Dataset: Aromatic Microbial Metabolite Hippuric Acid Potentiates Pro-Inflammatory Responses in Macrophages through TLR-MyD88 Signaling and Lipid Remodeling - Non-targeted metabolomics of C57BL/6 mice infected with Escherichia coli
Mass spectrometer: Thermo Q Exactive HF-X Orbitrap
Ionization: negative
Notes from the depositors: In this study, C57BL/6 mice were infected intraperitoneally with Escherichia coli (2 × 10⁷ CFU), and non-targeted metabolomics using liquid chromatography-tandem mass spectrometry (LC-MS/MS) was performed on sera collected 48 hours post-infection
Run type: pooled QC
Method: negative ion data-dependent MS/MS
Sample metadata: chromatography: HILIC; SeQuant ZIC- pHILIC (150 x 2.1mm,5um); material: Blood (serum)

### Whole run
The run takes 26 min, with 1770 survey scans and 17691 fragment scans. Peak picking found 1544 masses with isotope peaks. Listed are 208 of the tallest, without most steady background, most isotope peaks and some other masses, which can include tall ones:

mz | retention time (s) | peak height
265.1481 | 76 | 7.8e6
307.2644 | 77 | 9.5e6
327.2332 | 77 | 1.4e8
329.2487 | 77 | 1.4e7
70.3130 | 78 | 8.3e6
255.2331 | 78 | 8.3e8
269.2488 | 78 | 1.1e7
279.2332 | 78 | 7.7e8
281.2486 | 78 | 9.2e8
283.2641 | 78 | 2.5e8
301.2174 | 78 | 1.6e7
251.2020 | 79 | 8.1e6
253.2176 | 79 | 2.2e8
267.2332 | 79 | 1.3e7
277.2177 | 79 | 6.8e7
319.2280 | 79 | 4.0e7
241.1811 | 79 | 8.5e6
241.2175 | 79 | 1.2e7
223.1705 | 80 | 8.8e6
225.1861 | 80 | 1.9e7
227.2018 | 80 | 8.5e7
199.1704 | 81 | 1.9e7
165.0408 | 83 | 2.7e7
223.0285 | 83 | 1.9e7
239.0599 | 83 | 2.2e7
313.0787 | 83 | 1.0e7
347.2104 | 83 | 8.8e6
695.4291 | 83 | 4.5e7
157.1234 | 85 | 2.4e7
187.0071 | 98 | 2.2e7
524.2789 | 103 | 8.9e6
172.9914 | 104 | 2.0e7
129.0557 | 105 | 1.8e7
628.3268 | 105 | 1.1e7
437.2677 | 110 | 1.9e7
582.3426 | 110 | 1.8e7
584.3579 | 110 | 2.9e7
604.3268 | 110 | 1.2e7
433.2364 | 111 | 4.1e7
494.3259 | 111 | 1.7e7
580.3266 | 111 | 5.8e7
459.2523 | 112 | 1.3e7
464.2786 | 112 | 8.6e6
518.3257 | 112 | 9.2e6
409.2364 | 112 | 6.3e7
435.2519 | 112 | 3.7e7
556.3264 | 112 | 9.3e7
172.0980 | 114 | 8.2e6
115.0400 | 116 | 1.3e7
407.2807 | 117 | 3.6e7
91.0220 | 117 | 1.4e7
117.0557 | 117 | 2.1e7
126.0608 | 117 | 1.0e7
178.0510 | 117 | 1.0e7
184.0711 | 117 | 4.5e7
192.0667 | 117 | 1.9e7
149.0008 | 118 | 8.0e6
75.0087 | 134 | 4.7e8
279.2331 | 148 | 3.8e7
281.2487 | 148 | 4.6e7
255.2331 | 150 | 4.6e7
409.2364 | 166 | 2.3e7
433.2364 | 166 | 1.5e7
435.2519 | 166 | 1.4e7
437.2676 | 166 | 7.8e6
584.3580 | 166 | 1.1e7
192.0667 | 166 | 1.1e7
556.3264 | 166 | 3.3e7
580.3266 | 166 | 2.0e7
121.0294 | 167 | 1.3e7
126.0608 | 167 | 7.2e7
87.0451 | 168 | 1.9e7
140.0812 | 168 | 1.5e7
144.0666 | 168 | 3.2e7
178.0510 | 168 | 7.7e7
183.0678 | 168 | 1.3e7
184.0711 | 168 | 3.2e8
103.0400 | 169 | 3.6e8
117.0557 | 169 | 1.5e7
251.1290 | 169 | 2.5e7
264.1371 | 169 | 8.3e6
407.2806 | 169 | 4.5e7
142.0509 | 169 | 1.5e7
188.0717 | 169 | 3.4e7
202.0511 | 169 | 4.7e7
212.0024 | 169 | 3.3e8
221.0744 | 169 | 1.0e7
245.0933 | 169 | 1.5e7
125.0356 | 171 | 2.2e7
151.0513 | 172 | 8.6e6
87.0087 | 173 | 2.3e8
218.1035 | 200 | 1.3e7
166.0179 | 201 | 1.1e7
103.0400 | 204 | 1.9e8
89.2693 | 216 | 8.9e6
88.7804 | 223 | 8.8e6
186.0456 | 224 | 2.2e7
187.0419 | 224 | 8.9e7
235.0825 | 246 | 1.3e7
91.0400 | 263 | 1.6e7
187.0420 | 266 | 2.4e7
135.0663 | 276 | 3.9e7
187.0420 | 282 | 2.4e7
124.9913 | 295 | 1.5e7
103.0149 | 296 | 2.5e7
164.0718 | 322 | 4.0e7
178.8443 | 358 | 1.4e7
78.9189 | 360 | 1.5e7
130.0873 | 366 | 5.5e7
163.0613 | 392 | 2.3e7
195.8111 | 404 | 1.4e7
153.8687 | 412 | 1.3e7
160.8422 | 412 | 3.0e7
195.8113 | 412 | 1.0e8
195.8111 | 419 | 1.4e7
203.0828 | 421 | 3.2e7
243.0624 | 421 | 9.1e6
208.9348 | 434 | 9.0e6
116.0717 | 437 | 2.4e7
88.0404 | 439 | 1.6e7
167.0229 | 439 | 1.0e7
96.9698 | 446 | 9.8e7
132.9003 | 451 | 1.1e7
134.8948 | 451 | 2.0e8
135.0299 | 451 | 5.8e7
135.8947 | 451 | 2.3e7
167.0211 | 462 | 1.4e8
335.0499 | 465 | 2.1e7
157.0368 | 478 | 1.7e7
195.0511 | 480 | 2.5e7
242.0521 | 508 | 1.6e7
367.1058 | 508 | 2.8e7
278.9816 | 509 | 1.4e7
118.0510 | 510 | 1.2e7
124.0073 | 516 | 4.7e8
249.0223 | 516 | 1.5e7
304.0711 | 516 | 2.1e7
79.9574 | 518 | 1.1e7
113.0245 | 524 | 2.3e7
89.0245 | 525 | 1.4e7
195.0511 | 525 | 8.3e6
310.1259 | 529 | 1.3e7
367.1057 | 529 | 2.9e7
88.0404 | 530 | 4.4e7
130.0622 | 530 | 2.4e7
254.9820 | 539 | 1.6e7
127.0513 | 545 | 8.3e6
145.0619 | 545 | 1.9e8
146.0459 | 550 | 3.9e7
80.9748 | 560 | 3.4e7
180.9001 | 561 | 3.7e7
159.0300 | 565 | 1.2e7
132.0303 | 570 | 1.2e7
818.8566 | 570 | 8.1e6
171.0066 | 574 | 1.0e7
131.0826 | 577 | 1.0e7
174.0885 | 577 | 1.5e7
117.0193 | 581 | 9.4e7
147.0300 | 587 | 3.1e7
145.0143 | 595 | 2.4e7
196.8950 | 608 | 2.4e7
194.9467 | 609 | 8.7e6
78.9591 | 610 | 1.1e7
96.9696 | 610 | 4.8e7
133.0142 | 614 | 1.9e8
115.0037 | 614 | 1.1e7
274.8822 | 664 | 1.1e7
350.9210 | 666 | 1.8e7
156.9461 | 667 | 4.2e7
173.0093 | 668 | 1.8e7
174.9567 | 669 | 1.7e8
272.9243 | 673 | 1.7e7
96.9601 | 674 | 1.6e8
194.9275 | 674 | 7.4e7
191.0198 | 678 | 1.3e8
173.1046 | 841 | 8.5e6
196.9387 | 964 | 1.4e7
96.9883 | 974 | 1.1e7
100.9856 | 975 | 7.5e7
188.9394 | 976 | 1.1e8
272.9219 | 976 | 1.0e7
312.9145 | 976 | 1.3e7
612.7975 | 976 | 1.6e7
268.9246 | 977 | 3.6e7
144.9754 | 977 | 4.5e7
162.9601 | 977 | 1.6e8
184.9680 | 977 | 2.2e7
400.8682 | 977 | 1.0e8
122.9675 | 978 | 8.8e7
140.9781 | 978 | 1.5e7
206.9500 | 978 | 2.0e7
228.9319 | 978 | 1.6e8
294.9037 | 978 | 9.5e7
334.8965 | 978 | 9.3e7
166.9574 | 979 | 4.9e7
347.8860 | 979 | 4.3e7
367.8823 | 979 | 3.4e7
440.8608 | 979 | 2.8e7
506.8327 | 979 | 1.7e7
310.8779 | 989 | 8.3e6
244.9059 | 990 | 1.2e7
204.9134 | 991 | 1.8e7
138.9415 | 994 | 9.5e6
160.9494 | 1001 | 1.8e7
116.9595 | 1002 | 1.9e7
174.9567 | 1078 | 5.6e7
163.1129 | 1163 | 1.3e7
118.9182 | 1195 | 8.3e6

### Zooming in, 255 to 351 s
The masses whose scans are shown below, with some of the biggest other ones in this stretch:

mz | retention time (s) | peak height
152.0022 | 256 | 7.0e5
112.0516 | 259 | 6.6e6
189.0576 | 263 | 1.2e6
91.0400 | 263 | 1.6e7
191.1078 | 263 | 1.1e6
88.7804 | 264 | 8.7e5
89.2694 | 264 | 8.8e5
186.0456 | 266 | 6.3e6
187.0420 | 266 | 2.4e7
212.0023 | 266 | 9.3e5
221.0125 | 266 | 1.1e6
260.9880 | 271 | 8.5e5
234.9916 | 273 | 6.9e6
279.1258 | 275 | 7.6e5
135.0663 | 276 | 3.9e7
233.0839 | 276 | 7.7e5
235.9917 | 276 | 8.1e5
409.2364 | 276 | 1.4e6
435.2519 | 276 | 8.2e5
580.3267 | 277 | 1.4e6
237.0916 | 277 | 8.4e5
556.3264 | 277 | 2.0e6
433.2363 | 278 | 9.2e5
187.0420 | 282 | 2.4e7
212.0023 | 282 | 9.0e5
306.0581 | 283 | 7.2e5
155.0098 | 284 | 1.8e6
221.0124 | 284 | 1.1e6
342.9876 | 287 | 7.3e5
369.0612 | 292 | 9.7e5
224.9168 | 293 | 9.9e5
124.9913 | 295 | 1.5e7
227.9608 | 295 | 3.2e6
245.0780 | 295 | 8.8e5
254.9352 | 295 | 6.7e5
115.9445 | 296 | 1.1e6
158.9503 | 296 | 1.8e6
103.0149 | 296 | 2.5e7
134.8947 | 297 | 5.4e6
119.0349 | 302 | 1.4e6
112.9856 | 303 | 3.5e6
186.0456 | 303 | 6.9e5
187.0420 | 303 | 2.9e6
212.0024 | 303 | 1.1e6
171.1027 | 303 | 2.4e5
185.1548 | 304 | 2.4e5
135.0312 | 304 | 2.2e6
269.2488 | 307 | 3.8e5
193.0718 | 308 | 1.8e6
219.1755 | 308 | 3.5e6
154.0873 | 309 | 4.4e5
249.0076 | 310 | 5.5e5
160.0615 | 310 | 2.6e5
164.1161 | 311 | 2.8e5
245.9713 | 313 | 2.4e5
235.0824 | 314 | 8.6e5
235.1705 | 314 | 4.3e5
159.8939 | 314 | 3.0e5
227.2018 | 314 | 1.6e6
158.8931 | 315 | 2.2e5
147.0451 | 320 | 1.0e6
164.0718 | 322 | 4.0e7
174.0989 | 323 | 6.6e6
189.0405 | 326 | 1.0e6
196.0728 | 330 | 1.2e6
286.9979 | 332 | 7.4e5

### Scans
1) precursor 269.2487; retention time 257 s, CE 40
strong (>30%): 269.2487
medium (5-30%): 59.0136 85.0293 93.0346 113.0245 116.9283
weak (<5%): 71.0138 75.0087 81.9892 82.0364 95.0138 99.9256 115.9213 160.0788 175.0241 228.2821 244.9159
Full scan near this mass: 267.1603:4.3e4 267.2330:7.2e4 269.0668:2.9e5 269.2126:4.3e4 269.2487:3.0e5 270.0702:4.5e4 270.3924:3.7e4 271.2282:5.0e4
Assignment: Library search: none. Formula: undetermined. The spectrum may be mixed.

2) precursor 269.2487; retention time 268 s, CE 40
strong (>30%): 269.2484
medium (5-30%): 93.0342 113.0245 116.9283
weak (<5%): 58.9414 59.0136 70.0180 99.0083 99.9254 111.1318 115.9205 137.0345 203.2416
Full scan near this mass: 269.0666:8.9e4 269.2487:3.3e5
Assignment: Best ion formula, uncertain: C17H33O2-.

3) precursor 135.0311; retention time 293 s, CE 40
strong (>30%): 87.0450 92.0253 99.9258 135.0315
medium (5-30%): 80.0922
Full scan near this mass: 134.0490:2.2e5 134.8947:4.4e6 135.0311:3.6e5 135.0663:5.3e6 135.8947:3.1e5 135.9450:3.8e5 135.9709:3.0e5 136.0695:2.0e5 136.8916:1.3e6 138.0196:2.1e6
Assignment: Best ion formula, uncertain: C5H3N4O-. The spectrum may be mixed.

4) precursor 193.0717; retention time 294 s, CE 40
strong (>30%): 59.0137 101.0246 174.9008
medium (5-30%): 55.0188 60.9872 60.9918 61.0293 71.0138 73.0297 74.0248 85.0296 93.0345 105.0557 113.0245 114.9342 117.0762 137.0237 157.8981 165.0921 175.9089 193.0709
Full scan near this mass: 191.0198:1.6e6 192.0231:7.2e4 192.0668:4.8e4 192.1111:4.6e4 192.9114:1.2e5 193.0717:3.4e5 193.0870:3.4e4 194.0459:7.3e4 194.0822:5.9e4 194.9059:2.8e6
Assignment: Ion formula C7H13O6-; adduct and structure open. Estimated probability 1.00.
Fragment ions:
193.0709 = precursor
113.0245 = C5H5O3-
105.0557 = C4H9O3- loss of C3H4O3
101.0246 = C4H5O3- loss of C3H8O3
93.0345 = C6H5O-
85.0296 = C4H5O2- loss of C3H8O4
73.0297 = C3H5O2- loss of C4H8O4
71.0138 = C3H3O2- loss of C4H10O4
61.0293 = C2H5O2- loss of C5H8O4
59.0137 = C2H3O2- loss of C5H10O4
55.0188 = C3H3O- loss of C4H10O5

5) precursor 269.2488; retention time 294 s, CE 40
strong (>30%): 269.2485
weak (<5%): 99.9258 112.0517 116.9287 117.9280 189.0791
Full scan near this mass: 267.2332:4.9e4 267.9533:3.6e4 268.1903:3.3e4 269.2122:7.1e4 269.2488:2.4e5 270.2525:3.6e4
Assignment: Best ion formula, uncertain: C17H33O2-.

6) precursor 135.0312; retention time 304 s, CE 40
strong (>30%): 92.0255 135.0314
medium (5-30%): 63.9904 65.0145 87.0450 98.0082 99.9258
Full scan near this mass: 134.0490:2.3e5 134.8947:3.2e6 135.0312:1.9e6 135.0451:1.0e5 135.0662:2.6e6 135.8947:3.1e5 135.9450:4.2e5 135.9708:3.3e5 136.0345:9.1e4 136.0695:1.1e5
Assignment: Ion formula C5H3N4O-; adduct and structure open. Estimated probability 0.92.
Fragment ions:
135.0314 = precursor
92.0255 = C4H2N3- loss of HNCO
65.0145 = C3HN2- loss of C2H2N2O

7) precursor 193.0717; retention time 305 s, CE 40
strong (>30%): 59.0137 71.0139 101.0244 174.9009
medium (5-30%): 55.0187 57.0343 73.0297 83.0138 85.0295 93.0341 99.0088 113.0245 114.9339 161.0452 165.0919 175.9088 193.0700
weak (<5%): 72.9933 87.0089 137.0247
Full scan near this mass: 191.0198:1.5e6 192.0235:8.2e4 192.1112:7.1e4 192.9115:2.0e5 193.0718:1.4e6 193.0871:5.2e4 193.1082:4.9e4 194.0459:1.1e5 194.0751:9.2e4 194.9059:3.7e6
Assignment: Ion formula C7H13O6-; adduct and structure open. Estimated probability 1.00. Class: Organooxygen compounds.
Fragment ions:
193.0700 = precursor
161.0452 = C6H9O5- loss of CH4O
113.0245 = C5H5O3-
101.0244 = C4H5O3- loss of C3H8O3
99.0088 = C4H3O3-
93.0341 = C6H5O-
87.0089 = C3H3O3- loss of C4H10O3
85.0295 = C4H5O2- loss of C3H8O4
83.0138 = C4H3O2-
73.0297 = C3H5O2- loss of C4H8O4
72.9933 = C2HO3- loss of C5H12O3
71.0139 = C3H3O2- loss of C4H10O4
59.0137 = C2H3O2- loss of C5H10O4
57.0343 = C3H5O- loss of C4H8O5
55.0187 = C3H3O- loss of C4H10O5

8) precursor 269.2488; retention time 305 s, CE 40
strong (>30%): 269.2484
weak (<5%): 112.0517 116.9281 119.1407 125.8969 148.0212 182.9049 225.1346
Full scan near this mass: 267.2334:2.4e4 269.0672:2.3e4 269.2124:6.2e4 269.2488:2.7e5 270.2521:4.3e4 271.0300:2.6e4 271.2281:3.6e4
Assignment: Best ion formula, uncertain: C17H33O2-.

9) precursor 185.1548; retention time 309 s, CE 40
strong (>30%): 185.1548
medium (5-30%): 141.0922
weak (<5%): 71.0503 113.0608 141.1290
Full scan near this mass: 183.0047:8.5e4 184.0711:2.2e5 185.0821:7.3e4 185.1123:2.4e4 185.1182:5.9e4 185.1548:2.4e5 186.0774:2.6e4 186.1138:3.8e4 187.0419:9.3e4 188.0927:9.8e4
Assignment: C11H21O2-; most likely C11H22O2 as [M-H]-. No structure assigned. Estimated probability 0.93.
Fragment ions:
185.1548 = precursor
141.1290 = C9H17O- loss of C2H4O
141.0922 = C8H13O2- loss of C3H8
113.0608 = C6H9O2- loss of C5H12
71.0503 = C4H7O- loss of C7H14O

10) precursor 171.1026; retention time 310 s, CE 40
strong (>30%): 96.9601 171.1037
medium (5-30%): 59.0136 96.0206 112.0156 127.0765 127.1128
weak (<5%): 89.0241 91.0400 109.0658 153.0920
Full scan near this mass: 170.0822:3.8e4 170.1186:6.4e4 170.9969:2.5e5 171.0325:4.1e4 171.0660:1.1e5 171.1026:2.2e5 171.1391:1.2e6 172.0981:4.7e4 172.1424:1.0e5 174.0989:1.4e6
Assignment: Best ion formula, uncertain: C9H15O3-. The spectrum may be mixed.

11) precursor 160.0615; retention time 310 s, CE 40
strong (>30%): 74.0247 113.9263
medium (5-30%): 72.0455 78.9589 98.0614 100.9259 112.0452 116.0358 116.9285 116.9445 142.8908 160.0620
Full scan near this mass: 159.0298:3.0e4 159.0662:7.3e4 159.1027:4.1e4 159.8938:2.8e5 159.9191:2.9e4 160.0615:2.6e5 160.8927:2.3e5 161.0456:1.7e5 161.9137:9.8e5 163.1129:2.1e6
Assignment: C6H10NO4-; most likely C6H11NO4 as [M-H]-. No structure assigned. Estimated probability 0.99. Class: Carboxylic acids and derivatives.
Chance of each structure for C6H11NO4 [M-H]-:
7% N-acetyl-threonine, CC(=O)NC(C(=O)O)C(C)O
7% 3-hydroxybutyroyl glycine, CC(O)CC(=O)NCC(=O)O
86% other
Fragment ions:
160.0620 = precursor
116.0358 = C4H6NO3- loss of C2H4O
98.0614 = C5H8NO- loss of CH2O3
74.0247 = C2H4NO2- loss of C4H6O2
72.0455 = C3H6NO- loss of C3H4O3

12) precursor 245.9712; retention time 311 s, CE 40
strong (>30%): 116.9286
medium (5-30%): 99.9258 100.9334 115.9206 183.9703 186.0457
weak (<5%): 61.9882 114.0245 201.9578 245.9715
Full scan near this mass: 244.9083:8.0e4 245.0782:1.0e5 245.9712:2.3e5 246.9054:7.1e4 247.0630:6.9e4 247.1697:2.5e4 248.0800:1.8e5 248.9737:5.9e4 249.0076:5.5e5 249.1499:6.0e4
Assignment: Likely inorganic or metal-containing ion. Estimated probability 0.80.

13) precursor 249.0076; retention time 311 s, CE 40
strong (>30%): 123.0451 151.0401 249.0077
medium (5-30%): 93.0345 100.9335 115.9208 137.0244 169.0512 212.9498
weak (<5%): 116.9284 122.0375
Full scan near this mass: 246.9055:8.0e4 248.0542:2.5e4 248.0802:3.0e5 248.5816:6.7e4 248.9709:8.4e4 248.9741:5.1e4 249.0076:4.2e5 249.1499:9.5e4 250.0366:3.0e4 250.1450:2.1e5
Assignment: C8H9O7S-; most likely C8H10O7S as [M-H]-. No structure assigned. Estimated probability 1.00.
Chance of each structure for C8H10O7S [M-H]-:
9% O=S(=O)(O)Oc1cc(C(O)CO)ccc1O (in silico)
9% 3,4-Dihydroxyphenylglycol O-sulfate, O=S(=O)(O)Oc1ccc(C(O)CO)cc1O
82% other
Fragment ions:
249.0077 = precursor
169.0512 = C8H9O4- loss of SO3
151.0401 = C8H7O3- loss of H2O4S
137.0244 = C7H5O3- loss of CH4O4S
123.0451 = C7H7O2- loss of CH2O5S
93.0345 = C6H5O- loss of C2H4O6S

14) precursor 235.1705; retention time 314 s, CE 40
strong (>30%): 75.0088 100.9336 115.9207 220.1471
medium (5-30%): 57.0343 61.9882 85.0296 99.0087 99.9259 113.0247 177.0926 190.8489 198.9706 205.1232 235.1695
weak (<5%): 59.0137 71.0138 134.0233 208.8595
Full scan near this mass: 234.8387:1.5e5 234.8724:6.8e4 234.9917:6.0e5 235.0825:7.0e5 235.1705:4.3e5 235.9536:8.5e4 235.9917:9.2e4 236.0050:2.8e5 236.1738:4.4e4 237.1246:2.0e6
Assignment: Ion formula C15H23O2-; adduct and structure open. Much of the strong signal is not assigned to this ion. The spectrum may be mixed.

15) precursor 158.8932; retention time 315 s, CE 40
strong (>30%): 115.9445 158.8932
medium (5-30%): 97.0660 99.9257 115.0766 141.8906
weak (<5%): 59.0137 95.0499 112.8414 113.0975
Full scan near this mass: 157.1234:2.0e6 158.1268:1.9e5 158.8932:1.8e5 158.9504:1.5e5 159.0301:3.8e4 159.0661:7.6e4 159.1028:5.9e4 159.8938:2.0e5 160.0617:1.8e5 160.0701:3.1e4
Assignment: Likely inorganic or metal-containing ion. Estimated probability 0.80. The spectrum may be mixed.

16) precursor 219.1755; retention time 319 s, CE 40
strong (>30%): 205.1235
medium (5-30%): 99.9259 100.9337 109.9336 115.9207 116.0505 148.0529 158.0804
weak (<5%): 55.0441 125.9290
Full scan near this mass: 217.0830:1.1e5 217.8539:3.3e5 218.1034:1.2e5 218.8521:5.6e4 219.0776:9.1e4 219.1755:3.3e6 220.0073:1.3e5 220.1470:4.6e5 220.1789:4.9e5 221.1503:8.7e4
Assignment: Best ion formula, uncertain: C15H23O-. Much of the strong signal is not assigned to this ion.

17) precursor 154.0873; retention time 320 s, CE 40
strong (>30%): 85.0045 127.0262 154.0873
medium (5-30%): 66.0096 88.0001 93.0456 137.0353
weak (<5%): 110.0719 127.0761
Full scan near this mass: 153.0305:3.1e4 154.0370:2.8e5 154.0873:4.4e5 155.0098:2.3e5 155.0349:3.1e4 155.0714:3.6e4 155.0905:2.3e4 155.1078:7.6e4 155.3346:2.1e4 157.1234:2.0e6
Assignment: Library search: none. Formula: undetermined.

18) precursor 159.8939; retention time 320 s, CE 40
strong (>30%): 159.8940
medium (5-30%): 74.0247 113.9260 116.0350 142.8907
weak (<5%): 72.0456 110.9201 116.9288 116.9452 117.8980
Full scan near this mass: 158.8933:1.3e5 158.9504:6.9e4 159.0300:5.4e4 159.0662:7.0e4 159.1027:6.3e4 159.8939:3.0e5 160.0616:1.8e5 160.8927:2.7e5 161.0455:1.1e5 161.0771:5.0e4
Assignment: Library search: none. Formula: undetermined.

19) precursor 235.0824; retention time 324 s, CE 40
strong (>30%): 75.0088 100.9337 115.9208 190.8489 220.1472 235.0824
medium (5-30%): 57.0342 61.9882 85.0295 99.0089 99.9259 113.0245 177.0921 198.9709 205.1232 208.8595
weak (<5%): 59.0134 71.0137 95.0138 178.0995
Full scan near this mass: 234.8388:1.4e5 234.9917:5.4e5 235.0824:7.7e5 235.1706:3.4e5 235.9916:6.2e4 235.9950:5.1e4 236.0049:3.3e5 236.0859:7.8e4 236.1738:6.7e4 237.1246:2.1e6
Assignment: C9H15O7-; most likely C9H16O7 as [M-H]-. No structure assigned. Much of the strong signal is not assigned to this ion. The spectrum may be mixed.

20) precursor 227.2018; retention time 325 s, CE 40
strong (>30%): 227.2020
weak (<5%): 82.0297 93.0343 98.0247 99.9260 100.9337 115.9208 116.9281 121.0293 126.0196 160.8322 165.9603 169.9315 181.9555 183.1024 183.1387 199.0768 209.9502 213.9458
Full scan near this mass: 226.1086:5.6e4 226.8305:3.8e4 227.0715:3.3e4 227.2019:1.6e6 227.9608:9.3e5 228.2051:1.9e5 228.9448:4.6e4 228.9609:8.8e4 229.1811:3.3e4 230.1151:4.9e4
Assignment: C14H27O2-; most likely C14H28O2 as [M-H]-. No structure assigned.

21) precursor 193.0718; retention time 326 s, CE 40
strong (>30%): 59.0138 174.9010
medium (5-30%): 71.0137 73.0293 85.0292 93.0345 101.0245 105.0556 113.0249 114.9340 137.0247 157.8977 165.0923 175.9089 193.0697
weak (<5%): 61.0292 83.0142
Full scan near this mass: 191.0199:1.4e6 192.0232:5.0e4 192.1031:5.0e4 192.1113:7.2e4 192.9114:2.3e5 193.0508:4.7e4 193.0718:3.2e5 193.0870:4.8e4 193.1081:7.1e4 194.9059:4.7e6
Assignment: Ion formula C7H13O6-; adduct and structure open. The spectrum may be mixed.

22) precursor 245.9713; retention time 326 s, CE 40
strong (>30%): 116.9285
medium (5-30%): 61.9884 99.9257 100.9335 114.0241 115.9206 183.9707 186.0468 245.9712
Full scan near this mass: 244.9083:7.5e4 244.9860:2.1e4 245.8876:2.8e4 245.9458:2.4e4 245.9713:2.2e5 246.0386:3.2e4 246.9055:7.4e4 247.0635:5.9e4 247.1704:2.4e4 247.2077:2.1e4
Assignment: Likely inorganic or metal-containing ion. Estimated probability 0.80.

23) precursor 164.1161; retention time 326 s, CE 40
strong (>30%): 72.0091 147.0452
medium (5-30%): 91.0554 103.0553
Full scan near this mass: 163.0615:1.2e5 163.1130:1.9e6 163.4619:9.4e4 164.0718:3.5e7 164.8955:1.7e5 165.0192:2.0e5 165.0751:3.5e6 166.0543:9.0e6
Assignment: Best ion formula, uncertain: C11H15O-. The selected precursor is its M+1 isotope peak. The spectrum may be mixed.

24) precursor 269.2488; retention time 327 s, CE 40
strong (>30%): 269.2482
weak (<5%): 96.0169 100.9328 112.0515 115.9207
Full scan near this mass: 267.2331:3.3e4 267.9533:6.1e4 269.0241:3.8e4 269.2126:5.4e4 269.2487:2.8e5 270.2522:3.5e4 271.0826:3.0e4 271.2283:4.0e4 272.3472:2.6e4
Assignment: Best ion formula, uncertain: C17H33O2-.

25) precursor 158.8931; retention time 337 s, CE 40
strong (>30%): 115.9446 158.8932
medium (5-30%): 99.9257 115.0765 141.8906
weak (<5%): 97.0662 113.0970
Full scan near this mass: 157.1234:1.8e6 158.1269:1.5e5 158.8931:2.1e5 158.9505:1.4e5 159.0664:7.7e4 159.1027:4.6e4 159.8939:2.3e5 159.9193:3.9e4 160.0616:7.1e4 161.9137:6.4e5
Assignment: Likely inorganic or metal-containing ion. Estimated probability 0.80. The spectrum may be mixed.

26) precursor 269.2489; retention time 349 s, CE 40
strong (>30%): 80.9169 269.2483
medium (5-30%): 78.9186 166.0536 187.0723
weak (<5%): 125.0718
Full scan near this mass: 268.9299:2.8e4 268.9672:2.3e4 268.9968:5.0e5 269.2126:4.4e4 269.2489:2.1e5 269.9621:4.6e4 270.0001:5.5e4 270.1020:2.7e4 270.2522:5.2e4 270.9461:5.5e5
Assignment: Best ion formula, uncertain: C17H33O2-. This scan alone may not settle the call. Much of the strong signal is not assigned to this ion. The spectrum may be mixed.

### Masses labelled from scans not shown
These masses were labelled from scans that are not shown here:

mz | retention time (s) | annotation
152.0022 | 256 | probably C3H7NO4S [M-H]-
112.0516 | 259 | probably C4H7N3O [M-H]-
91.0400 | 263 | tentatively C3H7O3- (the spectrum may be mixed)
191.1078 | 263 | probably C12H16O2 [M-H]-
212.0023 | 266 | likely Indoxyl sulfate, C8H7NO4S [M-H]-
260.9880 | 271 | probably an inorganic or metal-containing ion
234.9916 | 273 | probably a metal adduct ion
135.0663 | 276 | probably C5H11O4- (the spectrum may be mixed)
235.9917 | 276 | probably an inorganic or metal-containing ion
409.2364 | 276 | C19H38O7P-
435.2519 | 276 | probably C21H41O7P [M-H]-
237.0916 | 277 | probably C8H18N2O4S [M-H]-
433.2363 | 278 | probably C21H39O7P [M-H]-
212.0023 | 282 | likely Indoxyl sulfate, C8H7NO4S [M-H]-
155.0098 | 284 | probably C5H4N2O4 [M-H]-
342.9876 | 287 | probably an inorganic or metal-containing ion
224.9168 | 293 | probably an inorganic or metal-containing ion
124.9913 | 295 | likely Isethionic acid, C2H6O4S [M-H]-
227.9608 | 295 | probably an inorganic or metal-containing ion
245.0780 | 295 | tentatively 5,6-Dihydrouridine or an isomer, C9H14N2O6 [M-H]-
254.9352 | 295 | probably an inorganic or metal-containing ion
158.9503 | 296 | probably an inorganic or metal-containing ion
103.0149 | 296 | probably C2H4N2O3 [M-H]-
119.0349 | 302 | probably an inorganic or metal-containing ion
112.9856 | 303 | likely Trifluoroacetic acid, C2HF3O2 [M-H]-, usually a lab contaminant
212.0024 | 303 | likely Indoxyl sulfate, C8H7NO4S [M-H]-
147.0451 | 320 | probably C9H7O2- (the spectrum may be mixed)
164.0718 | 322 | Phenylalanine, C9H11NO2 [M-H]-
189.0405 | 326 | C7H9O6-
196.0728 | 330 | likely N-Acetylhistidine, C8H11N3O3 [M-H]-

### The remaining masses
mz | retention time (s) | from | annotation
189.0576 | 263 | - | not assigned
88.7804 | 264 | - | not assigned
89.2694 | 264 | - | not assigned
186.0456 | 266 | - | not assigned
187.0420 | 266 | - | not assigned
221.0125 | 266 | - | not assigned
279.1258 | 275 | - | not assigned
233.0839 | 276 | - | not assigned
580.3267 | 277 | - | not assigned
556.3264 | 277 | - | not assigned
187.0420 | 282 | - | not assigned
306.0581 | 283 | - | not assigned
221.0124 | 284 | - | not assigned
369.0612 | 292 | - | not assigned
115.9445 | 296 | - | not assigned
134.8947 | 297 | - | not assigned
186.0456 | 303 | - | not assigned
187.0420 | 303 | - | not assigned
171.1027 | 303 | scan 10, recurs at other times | tentatively C9H15O3- (the spectrum may be mixed) (perhaps background, or a peak's tail)
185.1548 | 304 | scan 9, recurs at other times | probably C11H22O2 [M-H]- (perhaps background, or a peak's tail)
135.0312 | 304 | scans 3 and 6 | tentatively C5H3N4O- (the spectrum may be mixed)
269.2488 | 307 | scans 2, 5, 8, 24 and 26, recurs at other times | tentatively C17H33O2- (perhaps background, or a peak's tail)
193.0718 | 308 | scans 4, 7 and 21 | C7H13O6-
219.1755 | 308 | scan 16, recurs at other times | tentatively C15H23O- (the spectrum may be mixed) (perhaps background, or a peak's tail)
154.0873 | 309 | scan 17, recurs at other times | not assigned (perhaps background, or a peak's tail)
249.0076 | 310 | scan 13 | probably C8H10O7S [M-H]-
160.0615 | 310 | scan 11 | probably C6H11NO4 [M-H]-
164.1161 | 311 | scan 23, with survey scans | probably an isotope peak of 163.1129
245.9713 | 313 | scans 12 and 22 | probably an inorganic or metal-containing ion
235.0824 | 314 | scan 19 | probably C9H16O7 [M-H]- (the spectrum may be mixed)
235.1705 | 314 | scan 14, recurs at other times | probably C15H23O2- (the spectrum may be mixed) (perhaps background, or a peak's tail)
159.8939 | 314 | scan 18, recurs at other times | not assigned (perhaps background, or a peak's tail)
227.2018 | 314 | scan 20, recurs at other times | probably C14H28O2 [M-H]- (perhaps background, or a peak's tail)
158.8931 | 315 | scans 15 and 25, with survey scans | probably an isotope peak of 156.8948
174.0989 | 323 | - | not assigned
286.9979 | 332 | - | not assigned